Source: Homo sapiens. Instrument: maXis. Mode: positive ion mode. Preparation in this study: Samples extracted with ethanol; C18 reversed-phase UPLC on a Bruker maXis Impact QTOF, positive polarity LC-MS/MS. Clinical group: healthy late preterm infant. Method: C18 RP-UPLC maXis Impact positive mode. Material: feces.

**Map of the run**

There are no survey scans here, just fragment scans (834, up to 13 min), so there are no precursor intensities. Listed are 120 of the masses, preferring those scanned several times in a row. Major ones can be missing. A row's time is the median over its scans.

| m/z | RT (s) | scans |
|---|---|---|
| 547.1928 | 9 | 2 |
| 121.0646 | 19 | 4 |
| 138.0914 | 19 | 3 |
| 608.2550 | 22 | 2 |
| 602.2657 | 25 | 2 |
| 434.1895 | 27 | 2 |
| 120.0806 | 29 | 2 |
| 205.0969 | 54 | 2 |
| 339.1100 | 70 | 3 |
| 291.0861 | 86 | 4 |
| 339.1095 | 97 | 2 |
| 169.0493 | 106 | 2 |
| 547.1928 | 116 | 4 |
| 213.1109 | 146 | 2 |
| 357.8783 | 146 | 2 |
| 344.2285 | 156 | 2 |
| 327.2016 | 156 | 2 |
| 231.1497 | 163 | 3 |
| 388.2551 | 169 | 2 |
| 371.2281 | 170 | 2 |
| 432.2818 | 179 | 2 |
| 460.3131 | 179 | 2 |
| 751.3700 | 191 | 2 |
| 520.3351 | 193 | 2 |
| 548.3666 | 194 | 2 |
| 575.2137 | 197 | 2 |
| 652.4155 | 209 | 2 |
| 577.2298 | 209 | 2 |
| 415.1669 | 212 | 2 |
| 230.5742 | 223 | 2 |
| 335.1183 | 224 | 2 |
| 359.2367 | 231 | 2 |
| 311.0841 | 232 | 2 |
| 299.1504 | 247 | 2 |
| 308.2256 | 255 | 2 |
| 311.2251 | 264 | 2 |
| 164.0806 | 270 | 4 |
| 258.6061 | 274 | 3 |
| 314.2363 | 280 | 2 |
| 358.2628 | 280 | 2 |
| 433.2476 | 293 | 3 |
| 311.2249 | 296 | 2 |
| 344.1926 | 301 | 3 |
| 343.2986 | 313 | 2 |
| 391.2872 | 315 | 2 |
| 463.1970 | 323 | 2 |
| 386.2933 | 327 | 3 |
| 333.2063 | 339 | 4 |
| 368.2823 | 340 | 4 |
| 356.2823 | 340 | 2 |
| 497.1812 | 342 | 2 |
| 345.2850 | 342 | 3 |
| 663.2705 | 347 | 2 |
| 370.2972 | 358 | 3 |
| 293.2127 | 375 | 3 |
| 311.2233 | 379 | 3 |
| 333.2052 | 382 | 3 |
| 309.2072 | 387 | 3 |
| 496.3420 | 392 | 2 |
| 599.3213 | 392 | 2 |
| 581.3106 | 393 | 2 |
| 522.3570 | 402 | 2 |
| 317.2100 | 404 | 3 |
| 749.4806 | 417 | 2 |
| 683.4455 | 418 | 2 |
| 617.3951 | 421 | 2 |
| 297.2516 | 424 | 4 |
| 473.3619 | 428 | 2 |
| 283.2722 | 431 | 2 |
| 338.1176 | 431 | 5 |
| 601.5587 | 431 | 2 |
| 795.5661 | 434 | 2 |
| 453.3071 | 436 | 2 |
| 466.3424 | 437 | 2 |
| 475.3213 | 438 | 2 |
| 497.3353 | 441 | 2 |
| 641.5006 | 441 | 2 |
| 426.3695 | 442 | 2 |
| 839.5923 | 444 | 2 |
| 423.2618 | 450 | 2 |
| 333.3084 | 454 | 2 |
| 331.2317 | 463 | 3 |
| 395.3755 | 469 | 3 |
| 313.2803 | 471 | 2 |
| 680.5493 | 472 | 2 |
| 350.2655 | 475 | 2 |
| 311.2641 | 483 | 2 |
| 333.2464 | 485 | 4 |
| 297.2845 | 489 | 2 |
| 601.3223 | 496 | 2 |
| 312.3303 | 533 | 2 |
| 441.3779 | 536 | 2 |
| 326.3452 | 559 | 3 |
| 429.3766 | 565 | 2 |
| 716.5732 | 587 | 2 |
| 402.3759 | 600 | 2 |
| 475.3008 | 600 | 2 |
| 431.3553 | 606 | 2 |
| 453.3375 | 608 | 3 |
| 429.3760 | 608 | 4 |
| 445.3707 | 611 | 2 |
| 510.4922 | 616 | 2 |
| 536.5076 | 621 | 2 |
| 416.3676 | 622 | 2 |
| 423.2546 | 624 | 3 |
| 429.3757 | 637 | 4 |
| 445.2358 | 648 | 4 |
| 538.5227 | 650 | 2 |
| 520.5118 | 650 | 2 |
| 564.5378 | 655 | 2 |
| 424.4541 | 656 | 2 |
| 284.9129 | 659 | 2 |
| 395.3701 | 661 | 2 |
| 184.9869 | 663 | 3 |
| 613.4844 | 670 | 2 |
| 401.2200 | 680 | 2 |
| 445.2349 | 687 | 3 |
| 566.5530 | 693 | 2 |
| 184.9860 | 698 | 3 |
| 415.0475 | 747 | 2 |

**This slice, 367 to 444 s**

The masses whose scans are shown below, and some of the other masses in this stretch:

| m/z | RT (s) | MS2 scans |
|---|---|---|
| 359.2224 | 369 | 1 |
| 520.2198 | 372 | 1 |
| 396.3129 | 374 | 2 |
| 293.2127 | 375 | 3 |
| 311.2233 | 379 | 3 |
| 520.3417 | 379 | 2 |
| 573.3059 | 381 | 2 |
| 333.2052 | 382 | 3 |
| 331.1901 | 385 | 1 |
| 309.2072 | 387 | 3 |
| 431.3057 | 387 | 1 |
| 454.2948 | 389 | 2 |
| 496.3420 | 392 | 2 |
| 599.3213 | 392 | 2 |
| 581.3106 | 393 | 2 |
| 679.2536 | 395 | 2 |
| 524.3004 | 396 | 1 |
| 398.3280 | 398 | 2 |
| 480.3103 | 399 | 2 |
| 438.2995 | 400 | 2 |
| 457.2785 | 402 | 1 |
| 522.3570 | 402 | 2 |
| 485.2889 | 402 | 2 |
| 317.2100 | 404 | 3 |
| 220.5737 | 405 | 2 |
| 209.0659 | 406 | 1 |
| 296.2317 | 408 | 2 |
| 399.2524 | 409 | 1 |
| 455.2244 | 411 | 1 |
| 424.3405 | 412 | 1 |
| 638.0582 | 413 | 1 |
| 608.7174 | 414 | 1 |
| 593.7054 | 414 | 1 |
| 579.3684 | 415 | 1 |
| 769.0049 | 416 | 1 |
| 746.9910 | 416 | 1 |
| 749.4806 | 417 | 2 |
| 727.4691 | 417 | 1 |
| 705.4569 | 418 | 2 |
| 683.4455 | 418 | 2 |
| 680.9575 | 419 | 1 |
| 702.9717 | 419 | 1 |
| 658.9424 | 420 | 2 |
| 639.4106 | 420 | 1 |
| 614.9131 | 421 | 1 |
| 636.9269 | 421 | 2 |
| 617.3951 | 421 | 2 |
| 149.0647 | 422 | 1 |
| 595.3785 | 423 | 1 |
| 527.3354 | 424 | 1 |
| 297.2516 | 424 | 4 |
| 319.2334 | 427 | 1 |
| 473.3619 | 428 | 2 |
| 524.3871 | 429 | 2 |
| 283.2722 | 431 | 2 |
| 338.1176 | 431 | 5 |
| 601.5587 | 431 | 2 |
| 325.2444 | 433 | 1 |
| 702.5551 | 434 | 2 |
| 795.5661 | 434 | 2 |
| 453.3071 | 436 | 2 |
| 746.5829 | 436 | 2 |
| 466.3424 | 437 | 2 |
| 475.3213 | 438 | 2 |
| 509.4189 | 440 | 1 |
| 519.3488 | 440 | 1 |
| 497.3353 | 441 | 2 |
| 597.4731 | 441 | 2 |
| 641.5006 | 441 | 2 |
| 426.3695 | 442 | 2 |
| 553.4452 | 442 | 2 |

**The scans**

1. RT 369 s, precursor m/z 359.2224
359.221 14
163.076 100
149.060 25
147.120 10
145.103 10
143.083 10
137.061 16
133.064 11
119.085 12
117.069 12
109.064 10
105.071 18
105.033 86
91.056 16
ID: Tentative composition C22H31O4+. Estimated probability 0.56.
Assigned peaks: 91.056 = C7H7+ | 105.033 = C7H5O+ | 105.071 = C8H9+ | 109.064 = C7H9O+ | 117.069 = C9H9+ | 119.085 = C9H11+ | 133.064 = C9H9O+ | 137.061 = C8H9O2+ | 145.103 = C11H13+ | 149.060 = C9H9O2+ | 163.076 = C10H11O2+ loss of C12H20O2 | 359.221 = C22H31O4+ (precursor)

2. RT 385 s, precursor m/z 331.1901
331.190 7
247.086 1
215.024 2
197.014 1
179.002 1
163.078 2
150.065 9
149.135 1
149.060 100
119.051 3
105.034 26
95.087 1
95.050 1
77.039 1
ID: Tentatively 2-(2-heptoxyethoxy)ethyl benzoate, CCCCCCCOCCOCCOC(=O)c1ccccc1 (C18H28O4, [M+Na]+). Estimated probability 0.58.
Possible structures for C18H28O4 [M+Na]+ (probability): 2-(2-heptoxyethoxy)ethyl benzoate, CCCCCCCOCCOCCOC(=O)c1ccccc1 58% | other 42%
Assigned peaks: 105.034 = C7H5O+ | 149.060 = C9H9O2+ loss of C9H19NaO2 | 331.190 = C18H28NaO4+ (precursor)

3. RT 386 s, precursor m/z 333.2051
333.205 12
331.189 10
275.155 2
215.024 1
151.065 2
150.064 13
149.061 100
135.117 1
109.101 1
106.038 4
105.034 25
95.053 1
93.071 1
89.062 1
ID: Tentative composition C18H30NaO4+. This ion alone may not settle the call. Estimated probability 0.56.
Assigned peaks: 105.034 = C7H5O+ | 149.061 = C9H9O2+ | 333.205 = C18H30NaO4+ (precursor)

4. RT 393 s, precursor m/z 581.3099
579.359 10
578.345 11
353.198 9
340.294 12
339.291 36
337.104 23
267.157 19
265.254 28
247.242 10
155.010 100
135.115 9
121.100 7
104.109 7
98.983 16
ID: Probably LPI 18:1, C27H51O12P, as [M+H-H2O]+. Estimated probability 0.76.
Assigned peaks: 98.983 = H4O4P+ | 121.100 = C9H13+ | 135.115 = C10H15+ | 155.010 = C3H8O5P+ | 247.242 = C18H31+ | 265.254 = C18H33O+ | 267.157 = C15H23O4+ | 337.104 = C13H22O8P+ | 339.291 = C21H39O3+ | 353.198 = C19H29O6+

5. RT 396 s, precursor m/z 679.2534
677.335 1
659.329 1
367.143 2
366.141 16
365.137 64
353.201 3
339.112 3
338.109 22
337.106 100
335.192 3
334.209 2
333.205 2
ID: Tentative composition C38H40NaO10+. This ion alone may not settle the call. Estimated probability 0.66.

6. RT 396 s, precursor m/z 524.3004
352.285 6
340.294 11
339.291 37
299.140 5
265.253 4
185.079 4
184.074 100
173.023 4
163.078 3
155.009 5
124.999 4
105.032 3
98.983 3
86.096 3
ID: C24H47NO9P+; most likely C24H46NO9P as [M+H]+. No structure assigned. This scan alone may not settle the call. Estimated probability 0.92.
Assigned peaks: 155.009 = C3H8O5P+ | 184.074 = C5H15NO4P+ | 265.253 = C18H33O+ | 339.291 = C21H39O3+ loss of C3H8NO6P | 352.285 = C21H38NO3+ loss of C3H9O6P

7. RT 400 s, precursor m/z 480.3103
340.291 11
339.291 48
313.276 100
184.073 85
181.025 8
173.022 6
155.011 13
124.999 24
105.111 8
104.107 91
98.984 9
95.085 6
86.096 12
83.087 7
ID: Ion formula C23H47NO7P+; adduct and structure open. Estimated probability 1.00.
Assigned peaks: 83.087 = C6H11+ | 86.096 = C5H12N+ | 95.085 = C7H11+ | 98.984 = H4O4P+ | 104.107 = C5H14NO+ | 124.999 = C2H6O4P+ | 155.011 = C3H8O5P+ | 173.022 = C3H10O6P+ | 181.025 = C5H10O5P+ | 184.073 = C5H15NO4P+ | 313.276 = C19H37O3+ loss of C4H10NO4P | 339.291 = C21H39O3+ loss of C2H8NO4P

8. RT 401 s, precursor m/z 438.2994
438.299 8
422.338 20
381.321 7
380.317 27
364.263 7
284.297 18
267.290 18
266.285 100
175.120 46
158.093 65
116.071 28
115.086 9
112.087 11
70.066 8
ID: C21H45NO6P+; most likely C21H44NO6P as [M+H]+. No structure assigned. Estimated probability 0.91. Likely class: Glycerophospholipids. This scan alone may not settle the call.
Assigned peaks: 70.066 = C4H8N+ | 116.071 = C5H10NO2+ | 266.285 = C18H36N+ loss of C3H9O6P | 284.297 = C18H38NO+ loss of C3H7O5P | 364.263 = C18H39NO4P+ loss of C3H6O2 | 438.299 = C21H45NO6P+ (precursor)

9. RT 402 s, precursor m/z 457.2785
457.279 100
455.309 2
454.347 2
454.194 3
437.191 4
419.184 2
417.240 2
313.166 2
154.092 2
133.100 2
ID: Tentative composition C22H42NaO8+. This scan alone may not settle the call.

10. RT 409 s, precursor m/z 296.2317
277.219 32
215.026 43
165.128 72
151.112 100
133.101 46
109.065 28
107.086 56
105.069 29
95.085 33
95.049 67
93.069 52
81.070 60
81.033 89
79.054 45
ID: A weak lead: FA 18:3;O, C18H30O3, [M+H]+. What was isolated is the M+1 isotope of that ion. Estimated probability 0.64.

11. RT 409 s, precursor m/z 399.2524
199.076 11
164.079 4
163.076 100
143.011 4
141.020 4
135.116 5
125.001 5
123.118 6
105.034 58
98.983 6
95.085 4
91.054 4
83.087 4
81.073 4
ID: Tentatively Tri(butoxyethyl)phosphate, CCCCOCCOP(=O)(OCCOCCCC)OCCOCCCC (C18H39O7P, [M+H]+). This scan alone may not settle the call. Estimated probability 0.70.
Possible structures for C18H39O7P [M+H]+ (probability): Tri(butoxyethyl)phosphate, CCCCOCCOP(=O)(OCCOCCCC)OCCOCCCC 75% | tris[1-(2-methylpropoxy)ethyl] phosphate, CC(C)COC(C)OP(=O)(OC(C)OCC(C)C)OC(C)OCC(C)C 3% | tris[2-(2-methylpropoxy)ethyl] phosphate, CC(C)COCCOP(=O)(OCCOCC(C)C)OCCOCC(C)C 3% | other 19%
Assigned peaks: 83.087 = C6H11+ | 95.085 = C7H11+ | 98.983 = H4O4P+ | 105.034 = C7H5O+ | 123.118 = C9H15+ | 125.001 = C2H6O4P+ | 135.116 = C10H15+ | 141.020 = C6H5O4+ | 143.011 = C2H8O5P+ | 163.076 = C10H11O2+

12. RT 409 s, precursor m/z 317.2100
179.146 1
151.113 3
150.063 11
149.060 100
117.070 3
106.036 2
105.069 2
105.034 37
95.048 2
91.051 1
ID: A weak lead: FA 18:3;O, C18H30O3, [M+Na]+. This ion alone may not settle the call. Estimated probability 0.64.
Assigned peaks: 105.034 = C7H5O+ | 149.060 = C9H9O2+

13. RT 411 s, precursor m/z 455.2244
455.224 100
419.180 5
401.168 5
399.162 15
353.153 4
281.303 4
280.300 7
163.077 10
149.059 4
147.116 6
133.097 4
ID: C21H36NaO9+; most likely C21H36O9 as [M+Na]+. No structure assigned. This ion alone may not settle the call. Estimated probability 0.80.
Assigned peaks: 163.077 = C10H11O2+ | 399.162 = C17H28NaO9+ loss of C4H8 | 455.224 = C21H36NaO9+ (precursor)

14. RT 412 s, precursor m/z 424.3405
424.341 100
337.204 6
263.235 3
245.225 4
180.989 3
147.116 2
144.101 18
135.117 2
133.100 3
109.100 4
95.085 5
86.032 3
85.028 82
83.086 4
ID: [M]+ of CAR 18:2, C25H46NO4. Estimated probability 0.92.
Assigned peaks: 83.086 = C6H11+ | 85.028 = C4H5O2+ | 95.085 = C7H11+ | 109.100 = C8H13+ | 144.101 = C7H14NO2+ | 245.225 = C18H29+ loss of C7H17NO4 | 424.341 = C25H46NO4+ (precursor)

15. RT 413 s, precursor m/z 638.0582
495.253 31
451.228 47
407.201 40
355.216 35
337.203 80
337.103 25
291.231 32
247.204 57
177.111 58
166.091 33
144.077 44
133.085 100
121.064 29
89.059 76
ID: Fragments with one fitting formula: 89.059 C4H9O2+. Formula: undetermined. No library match.

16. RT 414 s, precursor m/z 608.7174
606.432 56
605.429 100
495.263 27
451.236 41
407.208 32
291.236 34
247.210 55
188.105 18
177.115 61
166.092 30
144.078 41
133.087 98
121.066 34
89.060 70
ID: Fragments with one fitting formula: 89.060 C4H9O2+. Formula: undetermined. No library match.

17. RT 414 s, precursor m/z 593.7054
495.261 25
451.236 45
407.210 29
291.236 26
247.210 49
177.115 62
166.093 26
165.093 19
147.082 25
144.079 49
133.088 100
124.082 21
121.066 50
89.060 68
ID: Fragments with one fitting formula: 89.060 C4H9O2+. Formula: undetermined. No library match.

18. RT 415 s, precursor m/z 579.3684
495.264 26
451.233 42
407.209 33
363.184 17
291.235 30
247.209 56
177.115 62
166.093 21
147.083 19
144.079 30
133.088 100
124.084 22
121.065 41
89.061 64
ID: Fragments with one fitting formula: 89.061 C4H9O2+. Formula: undetermined. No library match.

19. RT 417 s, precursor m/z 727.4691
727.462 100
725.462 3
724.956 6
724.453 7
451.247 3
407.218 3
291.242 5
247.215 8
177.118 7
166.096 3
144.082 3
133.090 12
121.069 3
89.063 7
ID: Tentative composition C37H68NaO12+. This ion alone may not settle the call.

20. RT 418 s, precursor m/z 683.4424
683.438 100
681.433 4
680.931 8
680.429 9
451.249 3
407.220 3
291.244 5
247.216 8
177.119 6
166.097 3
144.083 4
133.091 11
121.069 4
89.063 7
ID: Tentative composition C35H64NaO11+. This scan alone may not settle the call.

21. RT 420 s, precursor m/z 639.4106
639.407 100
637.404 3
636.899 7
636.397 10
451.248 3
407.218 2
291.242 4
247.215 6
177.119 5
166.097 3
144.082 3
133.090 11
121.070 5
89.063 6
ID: Tentative composition C33H60NaO10+. This scan alone may not settle the call.

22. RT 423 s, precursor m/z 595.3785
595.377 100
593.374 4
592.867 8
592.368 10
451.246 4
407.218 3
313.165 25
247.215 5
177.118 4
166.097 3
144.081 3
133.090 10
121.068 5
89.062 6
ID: Tentative composition C31H56NaO9+. This scan alone may not settle the call.

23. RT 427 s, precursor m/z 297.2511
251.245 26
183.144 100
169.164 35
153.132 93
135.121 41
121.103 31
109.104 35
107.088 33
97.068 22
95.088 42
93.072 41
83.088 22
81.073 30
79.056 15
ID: Losses from the precursor: CH2O2 to 251.245. Fragments with one fitting formula: 93.072 C7H9+, 79.056 C6H7+. Formula: undetermined. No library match.

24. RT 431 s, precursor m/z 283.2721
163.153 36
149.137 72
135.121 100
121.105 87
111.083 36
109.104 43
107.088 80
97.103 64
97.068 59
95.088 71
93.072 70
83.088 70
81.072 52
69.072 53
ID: Fragments with one fitting formula: 81.072 C6H9+. Formula: undetermined. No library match.

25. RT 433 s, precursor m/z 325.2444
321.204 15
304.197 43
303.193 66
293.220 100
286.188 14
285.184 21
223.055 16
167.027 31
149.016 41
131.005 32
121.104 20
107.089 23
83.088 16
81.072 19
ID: Losses from the precursor: CH4O to 293.220. Fragments with one fitting formula: 81.072 C6H9+. Formula: undetermined. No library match.

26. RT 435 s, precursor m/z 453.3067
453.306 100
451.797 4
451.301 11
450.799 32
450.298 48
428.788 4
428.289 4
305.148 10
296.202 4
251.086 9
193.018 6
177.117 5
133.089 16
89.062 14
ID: Tentative composition C22H45O9+. The call may need more than this one scan. Some main peaks are unassigned, so the spectrum may be mixed.

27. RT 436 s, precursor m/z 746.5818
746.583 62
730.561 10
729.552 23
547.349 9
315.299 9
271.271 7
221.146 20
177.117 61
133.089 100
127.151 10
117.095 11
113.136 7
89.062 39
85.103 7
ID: Losses from the precursor: NH3 to 729.552. Fragments with one fitting formula: 89.062 C4H9O2+, 85.103 C6H13+. Formula: undetermined. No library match.

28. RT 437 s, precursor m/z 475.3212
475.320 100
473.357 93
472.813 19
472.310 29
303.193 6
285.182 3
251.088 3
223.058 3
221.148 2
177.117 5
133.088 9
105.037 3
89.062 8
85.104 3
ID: Tentative composition C27H43N2O5+. The call may need more than this one scan.

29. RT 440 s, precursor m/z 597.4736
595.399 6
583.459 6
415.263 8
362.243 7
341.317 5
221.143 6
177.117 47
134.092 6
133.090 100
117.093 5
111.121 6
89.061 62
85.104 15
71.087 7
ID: Fragments with one fitting formula: 89.061 C4H9O2+, 71.087 C5H11+. Formula: undetermined. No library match.

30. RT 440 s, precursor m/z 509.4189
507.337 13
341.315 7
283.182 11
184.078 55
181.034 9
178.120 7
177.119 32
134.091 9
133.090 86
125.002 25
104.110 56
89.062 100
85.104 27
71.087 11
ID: Fragments with one fitting formula: 89.062 C4H9O2+, 71.087 C5H11+. Formula: undetermined. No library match.

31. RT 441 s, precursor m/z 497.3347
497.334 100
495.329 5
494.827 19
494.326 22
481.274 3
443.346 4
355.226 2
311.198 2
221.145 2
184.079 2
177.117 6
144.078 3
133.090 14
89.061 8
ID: Fragments with one fitting formula: 89.061 C4H9O2+. Formula: undetermined. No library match.

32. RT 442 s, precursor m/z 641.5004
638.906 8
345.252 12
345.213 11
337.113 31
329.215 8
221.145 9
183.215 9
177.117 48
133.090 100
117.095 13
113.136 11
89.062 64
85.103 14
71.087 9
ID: Fragments with one fitting formula: 89.062 C4H9O2+, 85.103 C6H13+, 71.087 C5H11+. Formula: undetermined. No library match.

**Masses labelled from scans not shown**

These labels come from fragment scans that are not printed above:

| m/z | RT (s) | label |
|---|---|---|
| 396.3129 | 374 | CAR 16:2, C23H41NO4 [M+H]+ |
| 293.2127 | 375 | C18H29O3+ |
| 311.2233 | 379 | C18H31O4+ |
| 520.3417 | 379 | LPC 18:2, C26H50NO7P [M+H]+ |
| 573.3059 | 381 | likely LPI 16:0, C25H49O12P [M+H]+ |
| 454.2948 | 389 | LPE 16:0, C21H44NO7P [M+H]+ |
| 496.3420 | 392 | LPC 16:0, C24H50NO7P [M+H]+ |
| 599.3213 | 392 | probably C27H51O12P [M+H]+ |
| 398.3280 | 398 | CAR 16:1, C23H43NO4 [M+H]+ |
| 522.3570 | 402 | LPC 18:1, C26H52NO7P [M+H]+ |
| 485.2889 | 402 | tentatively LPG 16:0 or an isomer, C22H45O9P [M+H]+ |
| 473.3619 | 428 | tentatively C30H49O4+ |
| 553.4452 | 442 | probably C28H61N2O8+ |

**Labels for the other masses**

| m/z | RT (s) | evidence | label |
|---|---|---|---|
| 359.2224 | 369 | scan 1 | tentatively C22H31O4+ |
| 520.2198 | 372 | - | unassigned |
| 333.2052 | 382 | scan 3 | tentatively C18H30NaO4+ |
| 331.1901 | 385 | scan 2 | tentatively 2-(2-heptoxyethoxy)ethyl benzoate, C18H28O4 [M+Na]+, usually a lab contaminant |
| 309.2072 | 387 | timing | probably [M+H]+ of the molecule that gives 331.1901 (tentatively 2-(2-heptoxyethoxy)ethyl benzoate), usually a lab contaminant |
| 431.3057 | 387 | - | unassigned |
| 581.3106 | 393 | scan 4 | likely LPI 18:1, C27H51O12P [M+H-H2O]+ |
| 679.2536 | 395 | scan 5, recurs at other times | tentatively C38H40NaO10+ (perhaps background, or a peak's tail) |
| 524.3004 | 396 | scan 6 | probably C24H46NO9P [M+H]+ |
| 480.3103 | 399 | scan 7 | C23H47NO7P+ |
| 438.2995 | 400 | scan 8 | probably C21H44NO6P [M+H]+ |
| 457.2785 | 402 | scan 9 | tentatively C22H42NaO8+ |
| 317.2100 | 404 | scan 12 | tentatively FA 18:3;O, C18H30O3 [M+Na]+ |
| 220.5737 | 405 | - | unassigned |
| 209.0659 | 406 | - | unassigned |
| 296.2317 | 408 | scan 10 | perhaps an isotope peak of C18H31O3+ |
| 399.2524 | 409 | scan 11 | tentatively Tri(butoxyethyl)phosphate, C18H39O7P [M+H]+, usually a lab contaminant |
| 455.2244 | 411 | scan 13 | probably C21H36O9 [M+Na]+ |
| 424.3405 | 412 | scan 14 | CAR 18:2, C25H46NO4 [M]+ |
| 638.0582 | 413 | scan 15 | unassigned |
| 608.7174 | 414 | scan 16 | unassigned |
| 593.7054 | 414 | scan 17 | unassigned |
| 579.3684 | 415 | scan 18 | unassigned |
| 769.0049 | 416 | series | likely a PEG-type polymer or detergent, in a series with steps of C2H4O |
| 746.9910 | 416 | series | likely a PEG-type polymer or detergent, in a series with steps of C2H4O |
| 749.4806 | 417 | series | likely a PEG-type polymer or detergent, in a series with steps of C2H4O |
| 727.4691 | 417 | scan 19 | tentatively C37H68NaO12+, in a PEG-type series, so probably a contaminant |
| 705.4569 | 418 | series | likely a PEG-type polymer or detergent, in a series with steps of C2H4O |
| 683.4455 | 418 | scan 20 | tentatively C35H64NaO11+, in a PEG-type series, so probably a contaminant |
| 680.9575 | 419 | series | likely a PEG-type polymer or detergent, in a series with steps of C2H4O |
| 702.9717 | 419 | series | likely a PEG-type polymer or detergent, in a series with steps of C2H4O |
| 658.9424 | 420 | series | likely a PEG-type polymer or detergent, in a series with steps of C2H4O |
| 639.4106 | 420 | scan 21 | tentatively C33H60NaO10+ |
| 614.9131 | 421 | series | likely a PEG-type polymer or detergent, in a series with steps of C2H4O |
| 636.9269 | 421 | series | likely a PEG-type polymer or detergent, in a series with steps of C2H4O |
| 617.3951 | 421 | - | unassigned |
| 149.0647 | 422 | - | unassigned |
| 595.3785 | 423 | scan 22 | tentatively C31H56NaO9+ |
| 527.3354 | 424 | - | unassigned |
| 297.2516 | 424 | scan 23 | unassigned |
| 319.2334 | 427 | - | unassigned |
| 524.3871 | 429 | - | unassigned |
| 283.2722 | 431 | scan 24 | unassigned |
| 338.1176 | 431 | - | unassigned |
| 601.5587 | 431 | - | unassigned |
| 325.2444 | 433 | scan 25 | unassigned |
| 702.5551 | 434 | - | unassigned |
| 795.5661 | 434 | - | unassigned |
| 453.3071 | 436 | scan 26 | tentatively C22H45O9+ (the spectrum may be mixed) |
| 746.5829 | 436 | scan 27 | unassigned |
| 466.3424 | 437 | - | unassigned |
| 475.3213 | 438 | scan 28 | tentatively C27H43N2O5+ |
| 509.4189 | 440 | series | likely a PEG-type polymer or detergent, in a series with steps of C2H4O |
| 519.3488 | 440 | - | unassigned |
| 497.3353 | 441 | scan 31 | unassigned |
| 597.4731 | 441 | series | likely a PEG-type polymer or detergent, in a series with steps of C2H4O |
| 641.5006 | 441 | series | likely a PEG-type polymer or detergent, in a series with steps of C2H4O |
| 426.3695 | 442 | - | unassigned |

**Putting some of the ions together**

- At 385 s, 2 masses probably come from one molecule, tentatively 2-(2-heptoxyethoxy)ethyl benzoate (C18H28O4), usually a lab contaminant: 331.1901 [M+Na]+ and 309.2072 [M+H]+.